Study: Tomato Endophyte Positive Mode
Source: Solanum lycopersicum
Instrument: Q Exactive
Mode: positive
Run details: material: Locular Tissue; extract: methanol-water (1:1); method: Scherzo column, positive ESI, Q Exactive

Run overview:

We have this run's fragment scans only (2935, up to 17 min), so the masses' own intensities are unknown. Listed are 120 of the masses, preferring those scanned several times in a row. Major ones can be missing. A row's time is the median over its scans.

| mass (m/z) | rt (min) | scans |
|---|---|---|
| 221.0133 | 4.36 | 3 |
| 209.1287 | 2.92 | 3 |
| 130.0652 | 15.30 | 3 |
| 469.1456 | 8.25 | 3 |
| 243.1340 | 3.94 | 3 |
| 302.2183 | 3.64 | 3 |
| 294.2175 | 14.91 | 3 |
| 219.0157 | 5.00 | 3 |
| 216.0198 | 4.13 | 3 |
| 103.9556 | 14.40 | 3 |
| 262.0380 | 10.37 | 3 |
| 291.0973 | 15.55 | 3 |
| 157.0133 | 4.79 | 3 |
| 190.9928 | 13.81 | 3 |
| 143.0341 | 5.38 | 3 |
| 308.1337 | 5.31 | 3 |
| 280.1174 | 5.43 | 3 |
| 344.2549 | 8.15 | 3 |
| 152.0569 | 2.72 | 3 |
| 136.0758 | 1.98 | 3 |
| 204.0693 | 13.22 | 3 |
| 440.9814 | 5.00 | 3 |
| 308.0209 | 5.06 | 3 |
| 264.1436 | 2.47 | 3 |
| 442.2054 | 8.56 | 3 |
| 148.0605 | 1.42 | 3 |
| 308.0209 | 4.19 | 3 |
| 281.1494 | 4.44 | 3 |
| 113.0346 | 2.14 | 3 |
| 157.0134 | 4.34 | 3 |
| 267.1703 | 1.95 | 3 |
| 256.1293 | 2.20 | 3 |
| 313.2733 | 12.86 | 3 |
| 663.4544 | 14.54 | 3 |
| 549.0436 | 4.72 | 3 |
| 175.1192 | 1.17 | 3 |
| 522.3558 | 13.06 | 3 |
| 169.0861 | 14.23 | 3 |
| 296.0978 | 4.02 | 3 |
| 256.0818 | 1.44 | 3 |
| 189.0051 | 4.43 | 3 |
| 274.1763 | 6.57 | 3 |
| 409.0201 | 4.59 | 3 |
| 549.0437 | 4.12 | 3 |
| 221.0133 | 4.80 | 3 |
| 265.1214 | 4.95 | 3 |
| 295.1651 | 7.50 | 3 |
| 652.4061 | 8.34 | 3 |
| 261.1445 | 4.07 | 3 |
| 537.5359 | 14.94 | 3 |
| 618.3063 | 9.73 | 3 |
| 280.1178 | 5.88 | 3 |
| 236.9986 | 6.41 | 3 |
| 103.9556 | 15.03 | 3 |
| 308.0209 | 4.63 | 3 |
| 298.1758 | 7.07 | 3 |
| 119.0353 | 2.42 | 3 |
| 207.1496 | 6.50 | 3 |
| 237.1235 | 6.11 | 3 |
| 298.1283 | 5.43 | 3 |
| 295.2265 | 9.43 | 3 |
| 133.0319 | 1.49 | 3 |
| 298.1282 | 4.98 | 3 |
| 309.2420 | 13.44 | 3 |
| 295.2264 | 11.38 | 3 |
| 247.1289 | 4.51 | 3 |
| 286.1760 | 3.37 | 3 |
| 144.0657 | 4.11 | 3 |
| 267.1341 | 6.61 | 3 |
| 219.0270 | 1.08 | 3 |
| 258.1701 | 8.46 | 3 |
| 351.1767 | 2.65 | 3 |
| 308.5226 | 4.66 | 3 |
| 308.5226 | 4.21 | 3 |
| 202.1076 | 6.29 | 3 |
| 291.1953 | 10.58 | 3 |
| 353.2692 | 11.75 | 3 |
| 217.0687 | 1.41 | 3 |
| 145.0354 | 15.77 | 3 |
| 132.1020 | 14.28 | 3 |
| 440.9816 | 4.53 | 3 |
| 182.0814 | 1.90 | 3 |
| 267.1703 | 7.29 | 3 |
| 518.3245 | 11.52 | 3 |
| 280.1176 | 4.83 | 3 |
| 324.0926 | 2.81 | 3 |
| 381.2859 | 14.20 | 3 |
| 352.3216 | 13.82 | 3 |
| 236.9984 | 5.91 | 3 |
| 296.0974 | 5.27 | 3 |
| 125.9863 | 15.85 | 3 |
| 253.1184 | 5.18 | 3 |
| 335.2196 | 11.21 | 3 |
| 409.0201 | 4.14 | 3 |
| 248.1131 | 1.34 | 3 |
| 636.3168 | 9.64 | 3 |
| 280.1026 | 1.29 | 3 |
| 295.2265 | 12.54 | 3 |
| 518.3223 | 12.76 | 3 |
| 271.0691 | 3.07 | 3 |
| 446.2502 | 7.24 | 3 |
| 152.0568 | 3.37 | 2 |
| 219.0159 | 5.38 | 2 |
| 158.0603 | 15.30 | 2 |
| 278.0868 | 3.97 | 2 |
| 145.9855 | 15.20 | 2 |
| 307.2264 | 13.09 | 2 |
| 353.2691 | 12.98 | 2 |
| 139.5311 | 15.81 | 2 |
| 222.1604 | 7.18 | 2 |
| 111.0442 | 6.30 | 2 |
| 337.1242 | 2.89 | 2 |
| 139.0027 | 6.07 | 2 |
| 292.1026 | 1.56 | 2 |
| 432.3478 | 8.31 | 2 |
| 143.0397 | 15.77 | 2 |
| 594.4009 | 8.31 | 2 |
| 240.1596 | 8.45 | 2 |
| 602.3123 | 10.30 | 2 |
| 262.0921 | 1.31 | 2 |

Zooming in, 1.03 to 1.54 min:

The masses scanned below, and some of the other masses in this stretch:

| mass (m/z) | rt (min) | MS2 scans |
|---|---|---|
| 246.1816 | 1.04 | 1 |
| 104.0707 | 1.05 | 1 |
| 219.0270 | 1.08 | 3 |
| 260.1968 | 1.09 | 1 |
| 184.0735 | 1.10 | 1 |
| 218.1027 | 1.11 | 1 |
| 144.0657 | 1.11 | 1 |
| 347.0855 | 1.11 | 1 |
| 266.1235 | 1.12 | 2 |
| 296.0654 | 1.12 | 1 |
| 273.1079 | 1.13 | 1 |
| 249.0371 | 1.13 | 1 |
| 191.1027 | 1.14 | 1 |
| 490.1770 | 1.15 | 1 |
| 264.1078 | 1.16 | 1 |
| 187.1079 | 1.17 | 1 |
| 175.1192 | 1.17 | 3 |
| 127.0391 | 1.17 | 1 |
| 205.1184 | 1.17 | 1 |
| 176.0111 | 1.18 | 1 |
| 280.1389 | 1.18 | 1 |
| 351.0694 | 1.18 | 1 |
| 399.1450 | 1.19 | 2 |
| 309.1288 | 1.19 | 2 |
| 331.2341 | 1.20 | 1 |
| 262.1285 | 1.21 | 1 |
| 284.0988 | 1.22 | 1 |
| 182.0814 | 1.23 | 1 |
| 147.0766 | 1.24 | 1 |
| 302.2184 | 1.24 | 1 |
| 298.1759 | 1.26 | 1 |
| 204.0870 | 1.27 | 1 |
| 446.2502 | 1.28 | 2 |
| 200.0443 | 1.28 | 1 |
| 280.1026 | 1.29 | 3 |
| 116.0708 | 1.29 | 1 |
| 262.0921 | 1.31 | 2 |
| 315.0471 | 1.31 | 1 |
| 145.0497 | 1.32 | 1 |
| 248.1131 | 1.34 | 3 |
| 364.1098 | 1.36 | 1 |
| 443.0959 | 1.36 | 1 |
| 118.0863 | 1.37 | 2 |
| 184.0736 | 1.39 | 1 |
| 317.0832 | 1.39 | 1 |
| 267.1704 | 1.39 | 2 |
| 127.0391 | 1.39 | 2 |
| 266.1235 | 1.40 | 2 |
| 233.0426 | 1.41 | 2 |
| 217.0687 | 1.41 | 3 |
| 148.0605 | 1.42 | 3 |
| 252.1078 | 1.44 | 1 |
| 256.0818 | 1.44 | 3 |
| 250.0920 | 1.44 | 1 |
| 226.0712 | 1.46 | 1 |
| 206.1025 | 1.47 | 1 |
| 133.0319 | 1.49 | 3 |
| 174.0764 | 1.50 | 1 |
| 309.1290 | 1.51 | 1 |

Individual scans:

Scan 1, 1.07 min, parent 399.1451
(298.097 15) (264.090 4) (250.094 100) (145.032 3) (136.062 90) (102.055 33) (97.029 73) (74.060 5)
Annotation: [M+H]+, C15H22N6O5S, C[S+](CCC(N)C(=O)[O-])CC1OC(n2cnc3c(N)ncnc32)C(O)C1O, S-adenosyl-L-methionine [level 2]. (5-deoxyribonucleosides).
Annotated peaks: 298.097 C11H16N5O3S+ (loss of C4H7NO2) | 250.094 C10H12N5O3+ from *CC1OC(n2cnc3c(N)ncnc32)C(O)C1O | 136.062 C5H6N5+ protonated adenine | 102.055 C4H8NO2+ | 97.029 C5H5O2+

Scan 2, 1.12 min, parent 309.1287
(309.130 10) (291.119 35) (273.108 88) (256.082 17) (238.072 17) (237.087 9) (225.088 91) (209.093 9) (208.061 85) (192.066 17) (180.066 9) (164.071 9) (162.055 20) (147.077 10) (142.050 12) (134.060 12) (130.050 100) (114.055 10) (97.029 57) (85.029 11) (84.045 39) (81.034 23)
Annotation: C11H21N2O8+; most likely C11H20N2O8 as [M+H]+. No structure assigned. Class: Carboxylic acids and derivatives.
Candidates for C11H20N2O8 [M+H]+, with the chance of each: 45% NC(=O)CCC(NCC(=O)C(O)C(O)C(O)CO)C(=O)O | 3% NC(=O)CCC(NC(C=O)C(O)C(O)C(O)CO)C(=O)O (in silico) | 52% not listed
Annotated peaks: 309.130 C11H21N2O8+ (precursor) | 291.119 C11H19N2O7+ (loss of H2O) | 273.108 C11H17N2O6+ (loss of 2 H2O) | 256.082 C11H14NO6+ (loss of 2 H2O + NH3) | 238.072 C11H12NO5+ | 237.087 C11H13N2O4+ | 225.088 C10H13N2O4+ | 209.093 C10H13N2O3+ | 208.061 C10H10NO4+ | 192.066 C10H10NO3+ | 180.066 C9H10NO3+ | 164.071 C9H10NO2+ | 162.055 C9H8NO2+ | 147.077 C5H11N2O3+ (loss of C6H10O5) | 142.050 C6H8NO3+ (loss of C5H13NO5) | 134.060 C8H8NO+ | 130.050 C5H8NO3+ (loss of C6H13NO5) | 114.055 C5H8NO2+ (loss of C6H13NO6) | 97.029 C5H5O2+ | 85.029 C4H5O2+ | 84.045 C4H6NO+ | 81.034 C5H5O+

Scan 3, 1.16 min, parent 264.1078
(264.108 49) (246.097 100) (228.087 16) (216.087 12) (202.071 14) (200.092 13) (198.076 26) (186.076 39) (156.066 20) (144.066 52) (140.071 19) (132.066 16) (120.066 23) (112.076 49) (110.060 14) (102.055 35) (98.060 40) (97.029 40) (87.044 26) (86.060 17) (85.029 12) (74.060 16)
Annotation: Composition C10H18NO7+; not identified further.
Annotated peaks: 264.108 C10H18NO7+ (precursor) | 246.097 C10H16NO6+ (loss of H2O) | 228.087 C10H14NO5+ (loss of 2 H2O) | 216.087 C9H14NO5+ (loss of CH4O2) | 202.071 C8H12NO5+ (loss of C2H6O2) | 200.092 C9H14NO4+ (loss of CH2O2 + H2O) | 198.076 C9H12NO4+ | 186.076 C8H12NO4+ (loss of C2H6O3) | 156.066 C7H10NO3+ (loss of C3H8O4) | 144.066 C6H10NO3+ (loss of C4H8O4) | 140.071 C7H10NO2+ (loss of C3H8O5) | 132.066 C5H10NO3+ (loss of C5H8O4) | 120.066 C4H10NO3+ (loss of C6H8O4) | 112.076 C6H10NO+ (loss of C4H8O6) | 110.060 C6H8NO+ (loss of C4H10O6) | 102.055 C4H8NO2+ (loss of C6H10O5) | 98.060 C5H8NO+ (loss of C5H10O6) | 97.029 C5H5O2+ (loss of C5H13NO5) | 87.044 C4H7O2+ (loss of C6H11NO5) | 86.060 C4H8NO+ (loss of C6H10O6) | 85.029 C4H5O2+ (loss of C6H13NO5) | 74.060 C3H8NO+ (loss of C7H10O6)

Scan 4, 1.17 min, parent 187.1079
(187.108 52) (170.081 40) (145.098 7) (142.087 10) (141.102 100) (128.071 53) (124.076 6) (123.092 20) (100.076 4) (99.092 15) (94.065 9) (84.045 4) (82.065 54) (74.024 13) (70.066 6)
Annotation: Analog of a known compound (CC(C)C(NC(CC(N)=O)C(=O)O)C(=O)O); mass difference -46.0055, -CH2O2. 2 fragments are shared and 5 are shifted. Formula C8H14N2O3, [M+H]+. The scaffold is a hypothesis.
Annotated peaks: 187.108 C8H15N2O3+ (precursor) | 170.081 C8H12NO3+ (loss of NH3) | 142.087 C7H12NO2+ (loss of CH3NO) | 141.102 C7H13N2O+ (loss of CH2O2) | 128.071 C6H10NO2+ (loss of C2H5NO) | 124.076 C7H10NO+ (loss of CH5NO2) | 100.076 C5H10NO+ (loss of C3H5NO2) | 82.065 C5H8N+ (loss of C3H7NO3) | 70.066 C4H8N+ (loss of C4H7NO3)

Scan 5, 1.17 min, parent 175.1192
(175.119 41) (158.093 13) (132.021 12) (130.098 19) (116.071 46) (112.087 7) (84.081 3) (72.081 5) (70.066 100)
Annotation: Composition C6H15N4O2+; not identified further. Class: Carboxylic acids and derivatives.
Annotated peaks: 175.119 C6H15N4O2+ (precursor) | 158.093 C6H12N3O2+ (loss of NH3) | 130.098 C5H12N3O+ (loss of CH3NO) | 116.071 C5H10NO2+ (loss of CH5N3) | 112.087 C5H10N3+ (loss of CH5NO2) | 72.081 C4H10N+ (loss of C2H5N3O2) | 70.066 C4H8N+ (loss of C2H7N3O2)

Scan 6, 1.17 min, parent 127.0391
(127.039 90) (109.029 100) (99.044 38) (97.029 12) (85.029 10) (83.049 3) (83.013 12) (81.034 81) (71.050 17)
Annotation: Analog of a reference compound (Cc1cc(O)c(C)o1); mass difference +13.9793, +O -H2. 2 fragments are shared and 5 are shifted. So [M+H]+ of C6H6O3. Most simply CH2 oxidized to a carbonyl, position undetermined. The scaffold is a hypothesis.
Annotated peaks: 127.039 C6H7O3+ (precursor) | 109.029 C6H5O2+ (loss of H2O) | 99.044 C5H7O2+ (loss of CO) | 85.029 C4H5O2+ (loss of C2H2O) | 83.013 C4H3O2+ (loss of C2H4O) | 81.034 C5H5O+ (loss of CH2O2) | 71.050 C4H7O+ (loss of C2O2)

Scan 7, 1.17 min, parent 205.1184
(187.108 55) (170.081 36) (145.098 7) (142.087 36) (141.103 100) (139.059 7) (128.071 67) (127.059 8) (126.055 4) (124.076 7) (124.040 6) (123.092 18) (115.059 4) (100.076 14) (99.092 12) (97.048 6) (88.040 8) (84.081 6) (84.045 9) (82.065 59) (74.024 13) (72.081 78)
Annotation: C8H17N2O4+; most likely C8H16N2O4 as [M+H]+. No structure assigned. Class: Carboxylic acids and derivatives.
Annotated peaks: 187.108 C8H15N2O3+ (loss of H2O) | 170.081 C8H12NO3+ (loss of H2O + NH3) | 145.098 C6H13N2O2+ (loss of C2H4O2) | 142.087 C7H12NO2+ (loss of CH5NO2) | 141.103 C7H13N2O+ (loss of CH2O2 + H2O) | 128.071 C6H10NO2+ (loss of C2H7NO2) | 124.076 C7H10NO+ | 124.040 C6H6NO2+ | 123.092 C7H11N2+ | 100.076 C5H10NO+ (loss of C3H7NO3) | 99.092 C5H11N2+ (loss of C3H6O4) | 88.040 C3H6NO2+ (loss of C5H11NO2) | 84.081 C5H10N+ (loss of C3H7NO4) | 84.045 C4H6NO+ (loss of C4H11NO3) | 82.065 C5H8N+ (loss of C3H9NO4) | 74.024 C2H4NO2+ (loss of C6H13NO2) | 72.081 C4H10N+ (loss of C4H7NO4)

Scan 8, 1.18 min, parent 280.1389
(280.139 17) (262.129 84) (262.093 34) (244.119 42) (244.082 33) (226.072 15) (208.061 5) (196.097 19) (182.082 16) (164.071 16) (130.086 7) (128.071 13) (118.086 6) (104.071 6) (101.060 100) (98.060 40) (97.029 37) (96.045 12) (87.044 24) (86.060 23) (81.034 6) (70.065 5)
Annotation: C11H22NO7+; most likely C11H21NO7 as [M+H]+. No structure assigned.
Annotated peaks: 280.139 C11H22NO7+ (precursor) | 262.129 C11H20NO6+ (loss of H2O) | 244.119 C11H18NO5+ (loss of 2 H2O) | 196.097 C10H14NO3+ | 182.082 C9H12NO3+ | 164.071 C9H10NO2+ | 130.086 C6H12NO2+ (loss of C5H10O5) | 128.071 C6H10NO2+ (loss of C5H12O5) | 118.086 C5H12NO2+ (loss of C6H10O5) | 104.071 C4H10NO2+ (loss of C7H12O5) | 101.060 C5H9O2+ (loss of C6H13NO5) | 98.060 C5H8NO+ (loss of C6H14O6) | 97.029 C5H5O2+ | 96.045 C5H6NO+ | 87.044 C4H7O2+ (loss of C7H15NO5) | 86.060 C4H8NO+ (loss of C7H14O6) | 81.034 C5H5O+ | 70.065 C4H8N+

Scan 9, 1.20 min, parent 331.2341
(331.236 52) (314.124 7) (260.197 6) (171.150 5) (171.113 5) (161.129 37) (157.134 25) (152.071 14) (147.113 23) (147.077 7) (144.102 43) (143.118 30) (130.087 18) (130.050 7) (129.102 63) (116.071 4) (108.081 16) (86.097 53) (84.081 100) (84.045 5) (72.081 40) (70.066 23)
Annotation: C15H31N4O4+; most likely C15H30N4O4 as [M+H]+. No structure assigned.
Annotated peaks: 331.236 C15H31N4O4+ (precursor) | 260.197 C12H26N3O3+ (loss of C3H5NO) | 171.150 C9H19N2O+ (loss of C6H12N2O3) | 171.113 C8H15N2O2+ (loss of C7H16N2O2) | 161.129 C7H17N2O2+ (loss of C8H14N2O2) | 157.134 C8H17N2O+ (loss of C7H14N2O3) | 152.071 C8H10NO2+ | 147.113 C6H15N2O2+ (loss of C9H16N2O2) | 147.077 C5H11N2O3+ (loss of C10H20N2O) | 144.102 C7H14NO2+ (loss of C8H17N3O2) | 143.118 C7H15N2O+ (loss of C8H16N2O3) | 130.087 C6H12NO2+ | 130.050 C5H8NO3+ | 129.102 C6H13N2O+ | 116.071 C5H10NO2+ | 108.081 C7H10N+ | 86.097 C5H12N+ | 84.081 C5H10N+ | 84.045 C4H6NO+ | 72.081 C4H10N+ | 70.066 C4H8N+

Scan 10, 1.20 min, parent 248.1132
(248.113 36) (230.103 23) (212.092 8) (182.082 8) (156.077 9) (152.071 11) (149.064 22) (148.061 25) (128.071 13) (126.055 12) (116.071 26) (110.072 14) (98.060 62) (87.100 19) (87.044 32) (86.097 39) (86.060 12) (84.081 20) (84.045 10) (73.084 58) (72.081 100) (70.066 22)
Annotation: Composition C10H18NO6+; not identified further.
Annotated peaks: 248.113 C10H18NO6+ (precursor) | 230.103 C10H16NO5+ (loss of H2O) | 212.092 C10H14NO4+ (loss of 2 H2O) | 182.082 C9H12NO3+ | 152.071 C8H10NO2+ | 148.061 C5H10NO4+ (loss of C5H8O2) | 128.071 C6H10NO2+ (loss of C4H8O4) | 126.055 C6H8NO2+ (loss of C4H10O4) | 116.071 C5H10NO2+ (loss of C5H8O4) | 98.060 C5H8NO+ (loss of C5H10O5) | 87.044 C4H7O2+ (loss of C6H11NO4) | 86.097 C5H12N+ (loss of C5H6O6) | 86.060 C4H8NO+ (loss of C6H10O5) | 84.081 C5H10N+ (loss of C5H8O6) | 84.045 C4H6NO+ (loss of C6H12O5) | 72.081 C4H10N+ (loss of C6H8O6) | 70.066 C4H8N+ (loss of C6H10O6)

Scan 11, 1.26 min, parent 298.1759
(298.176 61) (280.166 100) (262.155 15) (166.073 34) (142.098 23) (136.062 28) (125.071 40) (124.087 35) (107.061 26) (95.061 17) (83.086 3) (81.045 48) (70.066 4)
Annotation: C14H24N3O4+; most likely C14H23N3O4 as [M+H]+. No structure assigned.
Candidates for C14H23N3O4 [M+H]+, with the chance of each: 17% O=C(O)CCCCCCC(=O)NC(CO)Cc1cnc[nH]1 (in silico) | 83% not listed
Annotated peaks: 298.176 C14H24N3O4+ (precursor) | 280.166 C14H22N3O3+ (loss of H2O) | 262.155 C14H20N3O2+ (loss of 2 H2O) | 142.098 C6H12N3O+ (loss of C8H12O3) | 125.071 C6H9N2O+ (loss of C8H15NO3) | 124.087 C6H10N3+ (loss of C8H14O4) | 107.061 C6H7N2+ (loss of C8H17NO4) | 95.061 C5H7N2+ | 81.045 C4H5N2+ | 70.066 C4H8N+

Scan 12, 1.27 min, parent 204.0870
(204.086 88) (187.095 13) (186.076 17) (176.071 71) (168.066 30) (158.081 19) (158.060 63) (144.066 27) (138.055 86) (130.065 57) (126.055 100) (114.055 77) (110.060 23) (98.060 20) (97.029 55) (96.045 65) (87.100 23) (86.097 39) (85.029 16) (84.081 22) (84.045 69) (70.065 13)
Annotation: Composition C8H14NO5+; not identified further.
Candidates, with the chance of each: 13% CC1=NC2C(O1)OC(CO)C(O)C2O as [M+H]+ | 3% CC(=O)NC1C(O)C(O)OC(CO)C1O as [M+H-H2O]+ | 84% not listed
Annotated peaks: 204.086 C8H14NO5+ (precursor) | 186.076 C8H12NO4+ (loss of H2O) | 168.066 C8H10NO3+ (loss of 2 H2O) | 158.081 C7H12NO3+ (loss of CH2O2) | 144.066 C6H10NO3+ (loss of C2H4O2) | 138.055 C7H8NO2+ | 126.055 C6H8NO2+ (loss of C2H6O3) | 114.055 C5H8NO2+ (loss of C3H6O3) | 110.060 C6H8NO+ (loss of C2H6O4) | 98.060 C5H8NO+ (loss of C3H6O4) | 97.029 C5H5O2+ (loss of C3H9NO3) | 96.045 C5H6NO+ (loss of C3H8O4) | 86.097 C5H12N+ (loss of C3H2O5) | 85.029 C4H5O2+ (loss of C4H9NO3) | 84.081 C5H10N+ (loss of C3H4O5) | 84.045 C4H6NO+ (loss of C4H8O4) | 70.065 C4H8N+ (loss of C4H6O5)

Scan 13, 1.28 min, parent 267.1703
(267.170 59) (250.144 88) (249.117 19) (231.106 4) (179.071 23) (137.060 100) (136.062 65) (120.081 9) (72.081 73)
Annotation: Composition C14H23N2O3+; not identified further. Class: Phenols.
Annotated peaks: 267.170 C14H23N2O3+ (precursor) | 250.144 C14H20NO3+ (loss of NH3) | 179.071 C10H11O3+ (loss of C4H12N2) | 137.060 C8H9O2+ (loss of C6H14N2O) | 120.081 C8H10N+ (loss of C6H13NO3) | 72.081 C4H10N+ (loss of C10H13NO3)

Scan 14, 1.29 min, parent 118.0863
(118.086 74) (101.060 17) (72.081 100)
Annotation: Composition C5H12NO2+; not identified further. Class: Carboxylic acids and derivatives.
Annotated peaks: 118.086 C5H12NO2+ (precursor) | 101.060 C5H9O2+ (loss of NH3) | 72.081 C4H10N+ (loss of CH2O2)

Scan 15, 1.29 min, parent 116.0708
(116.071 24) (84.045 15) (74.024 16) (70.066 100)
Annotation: Composition C5H10NO2+; not identified further. Class: Carboxylic acids and derivatives. May be an in-source fragment.
Annotated peaks: 116.071 C5H10NO2+ (precursor) | 84.045 C4H6NO+ (loss of CH4O) | 74.024 C2H4NO2+ (loss of C3H6) | 70.066 C4H8N+ (loss of CH2O2)

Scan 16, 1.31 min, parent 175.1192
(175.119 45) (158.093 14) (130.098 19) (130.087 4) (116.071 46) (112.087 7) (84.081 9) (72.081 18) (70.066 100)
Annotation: Composition C6H15N4O2+; not identified further. Class: Carboxylic acids and derivatives.
Annotated peaks: 175.119 C6H15N4O2+ (precursor) | 158.093 C6H12N3O2+ (loss of NH3) | 130.098 C5H12N3O+ (loss of CH3NO) | 116.071 C5H10NO2+ (loss of CH5N3) | 112.087 C5H10N3+ (loss of CH5NO2) | 84.081 C5H10N+ (loss of CH5N3O2) | 72.081 C4H10N+ (loss of C2H5N3O2) | 70.066 C4H8N+ (loss of C2H7N3O2)

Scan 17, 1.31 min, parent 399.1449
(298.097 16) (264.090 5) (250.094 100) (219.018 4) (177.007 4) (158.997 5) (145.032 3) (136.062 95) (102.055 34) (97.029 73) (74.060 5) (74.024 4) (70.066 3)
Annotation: Putatively S-adenosyl-L-methionine (C15H22N6O5S, [M+H]+): C[S+](CCC(N)C(=O)[O-])CC1OC(n2cnc3c(N)ncnc32)C(O)C1O. (Nucleosides, nucleotides, and analogues / 5-deoxyribonucleosides).
Annotated peaks: 298.097 C11H16N5O3S+ (loss of C4H7NO2) | 250.094 C10H12N5O3+ from *CC1OC(n2cnc3c(N)ncnc32)C(O)C1O | 136.062 C5H6N5+ protonated adenine | 102.055 C4H8NO2+ | 97.029 C5H5O2+

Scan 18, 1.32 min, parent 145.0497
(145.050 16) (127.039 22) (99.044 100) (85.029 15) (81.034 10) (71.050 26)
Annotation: Composition C6H9O4+; not identified further.
Annotated peaks: 145.050 C6H9O4+ (precursor) | 127.039 C6H7O3+ (loss of H2O) | 99.044 C5H7O2+ (loss of CH2O2) | 85.029 C4H5O2+ (loss of C2H4O2) | 81.034 C5H5O+ (loss of CH2O2 + H2O) | 71.050 C4H7O+ (loss of C2H2O3)

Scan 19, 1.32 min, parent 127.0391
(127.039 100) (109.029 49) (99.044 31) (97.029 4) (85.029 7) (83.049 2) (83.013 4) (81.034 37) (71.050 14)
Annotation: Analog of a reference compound (Cc1cc(O)c(C)o1); mass difference +13.9793, +O -H2. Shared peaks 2, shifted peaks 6. So [M+H]+ of C6H6O3. Suggests CH2 oxidized to a carbonyl. Treat the relationship as a lead only.
Annotated peaks: 127.039 C6H7O3+ (precursor) | 109.029 C6H5O2+ (loss of H2O) | 99.044 C5H7O2+ (loss of CO) | 85.029 C4H5O2+ (loss of C2H2O) | 83.013 C4H3O2+ (loss of C2H4O) | 81.034 C5H5O+ (loss of CH2O2) | 71.050 C4H7O+ (loss of C2O2)

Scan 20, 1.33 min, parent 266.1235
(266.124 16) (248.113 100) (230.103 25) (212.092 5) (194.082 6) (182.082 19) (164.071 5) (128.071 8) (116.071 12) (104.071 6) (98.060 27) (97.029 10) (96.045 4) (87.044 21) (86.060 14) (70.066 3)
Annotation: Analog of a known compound (O=CC(NCC(O)C(O)CO)C(O)C(O)C(O)CO); mass difference -18.0106, -H2O. (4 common, 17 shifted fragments) That gives C10H20NO7+. The formula is firmer than the structure.
Annotated peaks: 266.124 C10H20NO7+ (precursor) | 248.113 C10H18NO6+ (loss of H2O) | 230.103 C10H16NO5+ (loss of 2 H2O) | 212.092 C10H14NO4+ (loss of 3 H2O) | 194.082 C10H12NO3+ | 182.082 C9H12NO3+ | 164.071 C9H10NO2+ | 128.071 C6H10NO2+ (loss of C4H10O5) | 116.071 C5H10NO2+ (loss of C5H10O5) | 104.071 C4H10NO2+ (loss of C6H10O5) | 98.060 C5H8NO+ (loss of C5H12O6) | 97.029 C5H5O2+ | 96.045 C5H6NO+ | 87.044 C4H7O2+ (loss of C6H13NO5) | 86.060 C4H8NO+ (loss of C6H12O6)

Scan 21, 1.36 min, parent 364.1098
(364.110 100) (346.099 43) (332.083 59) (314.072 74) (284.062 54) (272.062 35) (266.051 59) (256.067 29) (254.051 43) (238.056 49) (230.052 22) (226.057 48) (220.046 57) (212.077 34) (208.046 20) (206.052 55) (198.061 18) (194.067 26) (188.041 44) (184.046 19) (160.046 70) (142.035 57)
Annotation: Precursor loses H2O to 346.099, CH4O to 332.083, C6H12O6 to 184.046.

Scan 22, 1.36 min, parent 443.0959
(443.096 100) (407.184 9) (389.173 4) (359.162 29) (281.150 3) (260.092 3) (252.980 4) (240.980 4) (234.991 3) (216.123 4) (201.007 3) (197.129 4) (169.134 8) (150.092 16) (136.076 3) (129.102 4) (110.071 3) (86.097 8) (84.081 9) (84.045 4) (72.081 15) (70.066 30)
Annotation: Small ions: 169.134 C9H17N2O+, 150.092 C9H12NO+, 136.076 C8H10NO+, 129.102 C6H13N2O+, 110.071 C5H8N3+, 86.097 C5H12N+, 84.081 C5H10N+, 84.045 C4H6NO+, 72.081 C4H10N+, 70.066 C4H8N+. Possible markers: 86.097 (leucine or isoleucine immonium), 84.081 (lysine or pipecolate immonium), 70.066 (proline immonium).

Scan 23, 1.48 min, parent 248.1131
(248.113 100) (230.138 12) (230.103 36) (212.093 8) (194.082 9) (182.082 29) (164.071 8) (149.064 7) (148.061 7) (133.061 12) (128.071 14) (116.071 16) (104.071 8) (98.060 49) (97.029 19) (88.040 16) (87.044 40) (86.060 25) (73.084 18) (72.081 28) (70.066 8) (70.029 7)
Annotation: Composition C10H18NO6+; not identified further. Class: Carboxylic acids and derivatives.
Annotated peaks: 248.113 C10H18NO6+ (precursor) | 230.103 C10H16NO5+ (loss of H2O) | 212.093 C10H14NO4+ (loss of 2 H2O) | 194.082 C10H12NO3+ (loss of 3 H2O) | 182.082 C9H12NO3+ | 164.071 C9H10NO2+ | 148.061 C5H10NO4+ (loss of C5H8O2) | 128.071 C6H10NO2+ (loss of C4H8O4) | 116.071 C5H10NO2+ (loss of C5H8O4) | 104.071 C4H10NO2+ (loss of C6H8O4) | 98.060 C5H8NO+ (loss of C5H10O5) | 97.029 C5H5O2+ (loss of C5H13NO4) | 88.040 C3H6NO2+ (loss of C7H12O4) | 87.044 C4H7O2+ (loss of C6H11NO4) | 86.060 C4H8NO+ (loss of C6H10O5) | 72.081 C4H10N+ (loss of C6H8O6) | 70.066 C4H8N+ (loss of C6H10O6) | 70.029 C3H4NO+ (loss of C7H14O5)

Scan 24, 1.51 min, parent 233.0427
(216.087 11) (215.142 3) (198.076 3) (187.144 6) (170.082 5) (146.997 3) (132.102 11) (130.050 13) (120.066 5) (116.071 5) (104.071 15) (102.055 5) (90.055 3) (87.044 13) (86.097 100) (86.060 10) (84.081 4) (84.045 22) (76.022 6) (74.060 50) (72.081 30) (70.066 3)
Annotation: Small ions: 130.050 C5H8NO3+, 116.071 C5H10NO2+, 104.071 C4H10NO2+, 87.044 C4H7O2+, 86.060 C4H8NO+, 84.045 C4H6NO+, 74.060 C3H8NO+, 72.081 C4H10N+. Possible markers: 84.045 (glutamate or glutamine fragment).

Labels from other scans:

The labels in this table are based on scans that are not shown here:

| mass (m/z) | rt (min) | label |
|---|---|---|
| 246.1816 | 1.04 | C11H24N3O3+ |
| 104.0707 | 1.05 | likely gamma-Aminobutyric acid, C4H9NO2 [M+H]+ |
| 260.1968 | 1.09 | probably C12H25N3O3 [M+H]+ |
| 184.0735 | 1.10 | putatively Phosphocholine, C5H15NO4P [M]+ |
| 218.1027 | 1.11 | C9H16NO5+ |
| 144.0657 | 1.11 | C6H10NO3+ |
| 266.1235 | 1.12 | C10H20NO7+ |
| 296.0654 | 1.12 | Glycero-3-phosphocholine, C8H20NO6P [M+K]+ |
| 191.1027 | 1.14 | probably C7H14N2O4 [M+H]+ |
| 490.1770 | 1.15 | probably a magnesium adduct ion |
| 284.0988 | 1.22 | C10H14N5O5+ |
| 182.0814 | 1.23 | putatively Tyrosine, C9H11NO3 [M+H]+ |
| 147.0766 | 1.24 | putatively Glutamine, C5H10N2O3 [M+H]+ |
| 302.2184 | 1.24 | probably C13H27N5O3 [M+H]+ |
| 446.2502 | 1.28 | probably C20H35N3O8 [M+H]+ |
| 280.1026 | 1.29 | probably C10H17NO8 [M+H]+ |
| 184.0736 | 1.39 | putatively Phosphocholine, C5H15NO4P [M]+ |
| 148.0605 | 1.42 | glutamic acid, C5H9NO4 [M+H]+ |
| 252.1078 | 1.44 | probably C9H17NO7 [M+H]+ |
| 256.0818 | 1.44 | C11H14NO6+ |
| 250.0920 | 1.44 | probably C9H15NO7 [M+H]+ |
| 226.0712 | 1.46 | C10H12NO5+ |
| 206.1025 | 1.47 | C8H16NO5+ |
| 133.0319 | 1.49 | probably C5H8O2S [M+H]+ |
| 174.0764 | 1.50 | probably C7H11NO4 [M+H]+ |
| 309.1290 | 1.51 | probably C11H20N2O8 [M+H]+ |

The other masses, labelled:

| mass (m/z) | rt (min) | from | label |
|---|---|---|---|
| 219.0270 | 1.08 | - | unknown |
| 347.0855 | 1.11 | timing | probably [M+K]+ of the molecule that gives 309.1288 (C11H20N2O8) |
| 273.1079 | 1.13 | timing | probably [M+H-2H2O]+ of the molecule that gives 309.1288 (C11H20N2O8) |
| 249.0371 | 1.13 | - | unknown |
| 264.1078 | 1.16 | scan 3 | C10H18NO7+ |
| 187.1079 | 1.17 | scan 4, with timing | probably [M+H-H2O]+ of the molecule that gives 205.1184 (C8H16N2O4) |
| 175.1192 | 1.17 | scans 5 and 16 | C6H15N4O2+ |
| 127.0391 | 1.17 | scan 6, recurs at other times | probably C6H6O3 [M+H]+ (perhaps background, or a peak's tail) |
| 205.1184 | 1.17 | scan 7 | probably C8H16N2O4 [M+H]+ |
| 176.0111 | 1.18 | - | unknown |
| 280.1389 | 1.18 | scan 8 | probably C11H21NO7 [M+H]+ |
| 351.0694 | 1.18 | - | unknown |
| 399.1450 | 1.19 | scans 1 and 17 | putatively S-adenosyl-L-methionine, C15H22N6O5S [M+H]+ |
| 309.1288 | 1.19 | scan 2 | probably C11H20N2O8 [M+H]+ |
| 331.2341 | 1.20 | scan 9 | probably C15H30N4O4 [M+H]+ |
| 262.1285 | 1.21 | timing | probably [M+H-H2O]+ of the molecule that gives 280.1389 (C11H21NO7) |
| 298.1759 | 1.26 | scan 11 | probably C14H23N3O4 [M+H]+ |
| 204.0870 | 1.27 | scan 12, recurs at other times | C8H14NO5+ (perhaps background, or a peak's tail) |
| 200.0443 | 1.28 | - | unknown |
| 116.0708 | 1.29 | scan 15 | C5H10NO2+ |
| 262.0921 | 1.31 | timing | probably [M+H-H2O]+ of the molecule that gives 280.1026 (C10H17NO8) |
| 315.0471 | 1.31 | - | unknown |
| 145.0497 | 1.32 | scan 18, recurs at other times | C6H9O4+ (perhaps background, or a peak's tail) |
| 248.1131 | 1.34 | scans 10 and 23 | C10H18NO6+ |
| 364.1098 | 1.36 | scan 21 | unknown |
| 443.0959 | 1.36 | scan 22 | unknown |
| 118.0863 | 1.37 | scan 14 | C5H12NO2+ |
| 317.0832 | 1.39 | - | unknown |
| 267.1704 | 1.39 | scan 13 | C14H23N2O3+ |
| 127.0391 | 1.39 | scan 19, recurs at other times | probably C6H6O3 [M+H]+ (perhaps background, or a peak's tail) |
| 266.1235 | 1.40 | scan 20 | C10H20NO7+ |
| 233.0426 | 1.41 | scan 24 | unknown |
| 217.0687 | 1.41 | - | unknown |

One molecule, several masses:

- At 1.17 min, 2 masses probably come from one molecule, C8H16N2O4: 205.1184 [M+H]+ and 187.1079 [M+H-H2O]+.
- At 1.18 min, 2 masses probably come from one molecule, C11H21NO7: 280.1389 [M+H]+ and 262.1285 [M+H-H2O]+.
- At 1.19 min, 3 masses probably come from one molecule, C11H20N2O8: 309.1288 [M+H]+, 347.0855 [M+K]+ and 273.1079 [M+H-2H2O]+.
- At 1.29 min, 2 masses probably come from one molecule, C10H17NO8: 280.1026 [M+H]+ and 262.0921 [M+H-H2O]+.